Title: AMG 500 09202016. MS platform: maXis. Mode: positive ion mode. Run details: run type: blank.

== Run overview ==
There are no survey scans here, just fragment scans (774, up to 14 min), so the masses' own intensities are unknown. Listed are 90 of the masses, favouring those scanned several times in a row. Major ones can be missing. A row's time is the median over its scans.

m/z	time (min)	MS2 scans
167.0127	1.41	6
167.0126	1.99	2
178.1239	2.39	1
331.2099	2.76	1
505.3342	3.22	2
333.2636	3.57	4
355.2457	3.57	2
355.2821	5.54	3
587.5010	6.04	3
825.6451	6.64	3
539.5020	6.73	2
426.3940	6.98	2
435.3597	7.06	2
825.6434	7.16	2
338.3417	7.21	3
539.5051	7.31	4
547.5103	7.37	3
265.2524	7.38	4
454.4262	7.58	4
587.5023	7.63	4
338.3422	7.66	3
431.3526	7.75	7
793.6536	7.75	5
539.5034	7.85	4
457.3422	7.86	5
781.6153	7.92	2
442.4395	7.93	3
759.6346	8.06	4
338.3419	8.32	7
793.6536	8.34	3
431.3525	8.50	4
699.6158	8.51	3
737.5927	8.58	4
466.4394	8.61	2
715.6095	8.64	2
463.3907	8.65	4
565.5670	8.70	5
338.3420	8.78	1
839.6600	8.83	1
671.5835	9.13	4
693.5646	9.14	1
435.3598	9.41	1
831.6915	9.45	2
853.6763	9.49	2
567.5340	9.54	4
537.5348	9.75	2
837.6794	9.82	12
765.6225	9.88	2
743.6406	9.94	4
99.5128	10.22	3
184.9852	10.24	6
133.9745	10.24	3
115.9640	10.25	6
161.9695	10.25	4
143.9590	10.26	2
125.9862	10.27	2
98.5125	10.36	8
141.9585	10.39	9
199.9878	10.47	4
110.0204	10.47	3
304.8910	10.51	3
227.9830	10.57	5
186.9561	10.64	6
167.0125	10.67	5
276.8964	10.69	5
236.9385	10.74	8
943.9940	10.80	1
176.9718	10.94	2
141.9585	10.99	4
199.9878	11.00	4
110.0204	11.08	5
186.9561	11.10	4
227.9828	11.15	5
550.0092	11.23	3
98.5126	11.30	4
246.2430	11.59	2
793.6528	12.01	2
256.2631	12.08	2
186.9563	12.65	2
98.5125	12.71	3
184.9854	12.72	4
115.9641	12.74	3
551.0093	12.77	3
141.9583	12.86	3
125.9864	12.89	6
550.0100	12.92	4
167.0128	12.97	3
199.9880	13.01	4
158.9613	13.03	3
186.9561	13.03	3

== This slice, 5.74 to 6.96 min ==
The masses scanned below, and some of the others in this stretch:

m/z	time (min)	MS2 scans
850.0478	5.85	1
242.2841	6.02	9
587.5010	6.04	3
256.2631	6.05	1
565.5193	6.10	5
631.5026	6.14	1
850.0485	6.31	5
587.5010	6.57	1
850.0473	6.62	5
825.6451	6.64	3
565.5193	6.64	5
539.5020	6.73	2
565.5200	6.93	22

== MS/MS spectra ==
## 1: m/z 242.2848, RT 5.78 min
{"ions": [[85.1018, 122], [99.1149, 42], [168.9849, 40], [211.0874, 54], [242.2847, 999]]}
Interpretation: Ion formula C16H36N+; adduct and structure open.

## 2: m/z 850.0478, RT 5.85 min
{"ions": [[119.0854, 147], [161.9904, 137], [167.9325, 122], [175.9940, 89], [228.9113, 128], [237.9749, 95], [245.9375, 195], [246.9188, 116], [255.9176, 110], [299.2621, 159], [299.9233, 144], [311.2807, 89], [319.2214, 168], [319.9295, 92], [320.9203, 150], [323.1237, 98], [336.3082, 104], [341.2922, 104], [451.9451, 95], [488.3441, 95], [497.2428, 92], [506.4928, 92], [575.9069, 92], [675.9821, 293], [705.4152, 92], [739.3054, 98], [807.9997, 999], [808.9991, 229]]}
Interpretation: Mass differences fit C3H6 to 807.9997.

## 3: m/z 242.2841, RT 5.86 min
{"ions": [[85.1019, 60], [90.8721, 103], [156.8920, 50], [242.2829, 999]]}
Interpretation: Ion formula C16H36N+; adduct and structure open.

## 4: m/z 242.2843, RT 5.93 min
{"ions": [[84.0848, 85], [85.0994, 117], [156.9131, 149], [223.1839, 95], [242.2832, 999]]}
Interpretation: Ion formula C16H36N+; adduct and structure open. A better scan would help confirm this.

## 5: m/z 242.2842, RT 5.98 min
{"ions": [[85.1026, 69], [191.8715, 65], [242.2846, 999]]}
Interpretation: Ion formula C16H36N+; adduct and structure open. A better scan would help confirm this.

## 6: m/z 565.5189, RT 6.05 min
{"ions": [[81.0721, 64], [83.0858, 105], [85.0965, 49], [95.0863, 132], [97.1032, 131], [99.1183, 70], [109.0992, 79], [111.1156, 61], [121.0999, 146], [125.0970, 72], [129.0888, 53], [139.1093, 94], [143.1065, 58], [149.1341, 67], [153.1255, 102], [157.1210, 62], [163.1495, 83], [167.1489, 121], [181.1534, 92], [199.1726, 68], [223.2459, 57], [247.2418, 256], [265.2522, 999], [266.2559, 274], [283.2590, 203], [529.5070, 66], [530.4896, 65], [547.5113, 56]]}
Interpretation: Ion formula C36H69O4+; adduct and structure open. Likely class: Fatty Acyls. A better scan would help confirm this.
Fragment ions: 83.0858: C6H11+; 95.0863: C7H11+; 111.1156: C8H15+; 121.0999: C9H13+; 125.0970: C8H13O+; 143.1065: C8H15O2+; 247.2418: C18H31+; 265.2522: C18H33O+; 547.5113: C36H67O3+ (loss of H2O)

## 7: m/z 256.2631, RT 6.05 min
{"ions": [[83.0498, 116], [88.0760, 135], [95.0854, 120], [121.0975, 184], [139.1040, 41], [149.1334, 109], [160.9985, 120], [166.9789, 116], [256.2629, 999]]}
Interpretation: Ion C16H34NO+, likely [M+H]+ of C16H33NO; structure open.

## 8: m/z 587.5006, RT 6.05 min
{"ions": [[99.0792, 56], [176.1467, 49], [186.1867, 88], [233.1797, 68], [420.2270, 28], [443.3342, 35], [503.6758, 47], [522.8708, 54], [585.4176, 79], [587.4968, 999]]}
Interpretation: Ion formula C36H68NaO4+; adduct and structure open. Another ion of the same compound would help confirm this.

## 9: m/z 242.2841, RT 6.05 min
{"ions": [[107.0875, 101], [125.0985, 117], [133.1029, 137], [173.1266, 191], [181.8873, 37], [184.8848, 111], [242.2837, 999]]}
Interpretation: Ion formula C16H36N+; adduct and structure open.

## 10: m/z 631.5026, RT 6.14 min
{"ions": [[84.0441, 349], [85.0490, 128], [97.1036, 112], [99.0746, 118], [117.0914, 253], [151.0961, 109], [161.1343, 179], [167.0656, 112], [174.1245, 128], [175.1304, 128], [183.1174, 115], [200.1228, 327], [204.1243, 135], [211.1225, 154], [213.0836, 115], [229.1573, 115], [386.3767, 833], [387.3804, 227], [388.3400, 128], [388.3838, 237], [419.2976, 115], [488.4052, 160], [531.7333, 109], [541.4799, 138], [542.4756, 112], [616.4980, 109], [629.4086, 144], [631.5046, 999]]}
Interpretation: No confident match or formula.

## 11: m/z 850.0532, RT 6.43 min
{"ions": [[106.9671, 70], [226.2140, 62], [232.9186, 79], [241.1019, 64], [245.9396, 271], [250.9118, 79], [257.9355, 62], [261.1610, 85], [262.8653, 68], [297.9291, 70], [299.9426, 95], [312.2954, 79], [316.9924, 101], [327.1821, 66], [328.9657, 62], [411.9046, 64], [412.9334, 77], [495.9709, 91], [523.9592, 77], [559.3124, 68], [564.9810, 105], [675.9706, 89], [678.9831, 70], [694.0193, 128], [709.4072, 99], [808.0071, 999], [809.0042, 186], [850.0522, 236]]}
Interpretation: Mass differences fit C3H6 to 808.0071.

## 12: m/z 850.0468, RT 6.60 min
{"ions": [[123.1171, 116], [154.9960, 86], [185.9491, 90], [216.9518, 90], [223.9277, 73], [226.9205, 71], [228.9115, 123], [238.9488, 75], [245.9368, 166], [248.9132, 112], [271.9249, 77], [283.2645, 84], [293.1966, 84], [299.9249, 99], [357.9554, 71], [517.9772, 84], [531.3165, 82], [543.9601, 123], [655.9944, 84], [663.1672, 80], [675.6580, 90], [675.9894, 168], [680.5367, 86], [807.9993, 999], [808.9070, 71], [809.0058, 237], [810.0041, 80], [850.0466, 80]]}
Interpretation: Mass differences fit C3H6 to 807.9993.

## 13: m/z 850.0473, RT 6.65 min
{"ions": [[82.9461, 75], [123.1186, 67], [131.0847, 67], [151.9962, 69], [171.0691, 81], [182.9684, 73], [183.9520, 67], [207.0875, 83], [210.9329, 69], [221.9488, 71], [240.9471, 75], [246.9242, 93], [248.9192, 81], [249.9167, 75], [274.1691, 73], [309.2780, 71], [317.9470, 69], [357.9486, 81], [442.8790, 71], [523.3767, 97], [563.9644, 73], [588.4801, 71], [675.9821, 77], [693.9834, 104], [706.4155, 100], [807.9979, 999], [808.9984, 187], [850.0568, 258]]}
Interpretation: Mass differences fit C3H6 to 807.9979.

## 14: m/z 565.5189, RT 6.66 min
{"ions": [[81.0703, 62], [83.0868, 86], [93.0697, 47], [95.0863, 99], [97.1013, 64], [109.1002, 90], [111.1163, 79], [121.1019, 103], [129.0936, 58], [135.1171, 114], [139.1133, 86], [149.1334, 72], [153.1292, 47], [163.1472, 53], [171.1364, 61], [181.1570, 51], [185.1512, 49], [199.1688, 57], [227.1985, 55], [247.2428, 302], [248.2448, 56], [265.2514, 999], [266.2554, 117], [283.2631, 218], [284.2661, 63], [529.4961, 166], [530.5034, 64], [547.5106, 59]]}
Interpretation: Ion formula C36H69O4+; adduct and structure open. Likely class: Fatty Acyls.
Fragment ions: 81.0703: C6H9+; 93.0697: C7H9+; 95.0863: C7H11+; 97.1013: C7H13+; 109.1002: C8H13+; 111.1163: C8H15+; 121.1019: C9H13+; 135.1171: C10H15+; 163.1472: C12H19+; 199.1688: C12H23O2+; 247.2428: C18H31+; 265.2514: C18H33O+; 283.2631: C18H35O2+; 529.4961: C36H65O2+ (loss of 2 H2O); 547.5106: C36H67O3+ (loss of H2O)

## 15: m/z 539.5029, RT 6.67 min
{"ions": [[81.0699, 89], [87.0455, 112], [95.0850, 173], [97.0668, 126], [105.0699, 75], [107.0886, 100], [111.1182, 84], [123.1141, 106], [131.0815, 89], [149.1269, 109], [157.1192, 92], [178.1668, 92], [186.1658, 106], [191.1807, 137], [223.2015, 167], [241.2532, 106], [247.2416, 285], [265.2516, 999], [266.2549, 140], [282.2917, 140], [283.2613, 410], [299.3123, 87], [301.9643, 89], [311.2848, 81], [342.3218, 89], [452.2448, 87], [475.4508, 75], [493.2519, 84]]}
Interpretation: Ion formula C34H67O4+; adduct and structure open. Likely class: Fatty Acyls.
Fragment ions: 81.0699: C6H9+; 95.0850: C7H11+; 105.0699: C8H9+; 241.2532: C16H33O+; 247.2416: C18H31+; 265.2516: C18H33O+; 283.2613: C18H35O2+; 475.4508: C32H59O2+

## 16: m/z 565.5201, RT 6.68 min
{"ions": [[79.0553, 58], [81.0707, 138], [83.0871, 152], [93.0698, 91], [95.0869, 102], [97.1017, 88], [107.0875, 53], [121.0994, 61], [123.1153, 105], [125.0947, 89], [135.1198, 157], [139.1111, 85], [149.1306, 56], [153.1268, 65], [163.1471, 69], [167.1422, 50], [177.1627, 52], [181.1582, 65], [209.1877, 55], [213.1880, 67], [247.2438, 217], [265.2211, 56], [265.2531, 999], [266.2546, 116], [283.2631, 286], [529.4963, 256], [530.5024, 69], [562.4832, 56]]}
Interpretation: Ion formula C36H69O4+; adduct and structure open. Likely class: Fatty Acyls.
Fragment ions: 81.0707: C6H9+; 93.0698: C7H9+; 97.1017: C7H13+; 139.1111: C9H15O+; 153.1268: C10H17O+; 163.1471: C12H19+; 167.1422: C11H19O+; 177.1627: C13H21+; 181.1582: C12H21O+; 265.2531: C18H33O+; 283.2631: C18H35O2+; 529.4963: C36H65O2+ (loss of 2 H2O)

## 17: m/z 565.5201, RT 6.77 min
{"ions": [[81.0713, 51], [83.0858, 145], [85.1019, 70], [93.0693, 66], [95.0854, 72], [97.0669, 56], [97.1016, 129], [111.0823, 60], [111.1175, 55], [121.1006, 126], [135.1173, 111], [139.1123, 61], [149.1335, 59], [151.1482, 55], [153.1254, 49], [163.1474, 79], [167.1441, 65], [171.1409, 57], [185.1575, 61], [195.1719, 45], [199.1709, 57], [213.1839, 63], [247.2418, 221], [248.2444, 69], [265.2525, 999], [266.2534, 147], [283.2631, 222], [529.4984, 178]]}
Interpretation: Ion formula C36H69O4+; adduct and structure open. Likely class: Fatty Acyls.
Fragment ions: 83.0858: C6H11+; 85.1019: C6H13+; 93.0693: C7H9+; 95.0854: C7H11+; 97.1016: C7H13+; 111.1175: C8H15+; 121.1006: C9H13+; 135.1173: C10H15+; 139.1123: C9H15O+; 151.1482: C11H19+; 163.1474: C12H19+; 213.1839: C13H25O2+; 247.2418: C18H31+; 265.2525: C18H33O+; 283.2631: C18H35O2+; 529.4984: C36H65O2+ (loss of 2 H2O)

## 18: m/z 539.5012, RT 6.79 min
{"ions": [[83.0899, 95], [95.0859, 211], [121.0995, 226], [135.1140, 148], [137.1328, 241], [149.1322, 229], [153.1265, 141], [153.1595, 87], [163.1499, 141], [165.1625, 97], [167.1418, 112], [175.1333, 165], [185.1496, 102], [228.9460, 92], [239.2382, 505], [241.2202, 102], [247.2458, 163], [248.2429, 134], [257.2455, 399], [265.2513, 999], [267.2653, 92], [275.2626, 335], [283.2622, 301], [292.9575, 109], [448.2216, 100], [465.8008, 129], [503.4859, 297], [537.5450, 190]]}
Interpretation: Best ion formula, uncertain: C34H67O4+. A better scan would help confirm this.
Fragment ions: 95.0859: C7H11+; 137.1328: C10H17+; 149.1322: C11H17+; 153.1265: C10H17O+; 165.1625: C12H21+; 167.1418: C11H19O+; 175.1333: C9H19O3+; 257.2455: C16H33O2+; 265.2513: C18H33O+; 283.2622: C18H35O2+

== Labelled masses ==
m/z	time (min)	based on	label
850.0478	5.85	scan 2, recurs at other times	not assigned (perhaps background, or a peak's tail)
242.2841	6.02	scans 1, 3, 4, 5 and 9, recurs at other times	probably C16H36N+ (perhaps background, or a peak's tail)
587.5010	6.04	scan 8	probably C36H68NaO4+
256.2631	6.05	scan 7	probably C16H33NO [M+H]+
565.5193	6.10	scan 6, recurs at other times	probably C36H69O4+ (perhaps background, or a peak's tail)
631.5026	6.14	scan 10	not assigned
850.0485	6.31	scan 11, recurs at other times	not assigned (perhaps background, or a peak's tail)
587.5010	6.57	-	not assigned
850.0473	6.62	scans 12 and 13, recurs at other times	not assigned (perhaps background, or a peak's tail)
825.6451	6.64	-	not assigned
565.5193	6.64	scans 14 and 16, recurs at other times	C36H69O4+ (perhaps background, or a peak's tail)
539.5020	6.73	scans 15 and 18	C34H67O4+
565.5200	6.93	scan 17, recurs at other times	C36H69O4+ (perhaps background, or a peak's tail)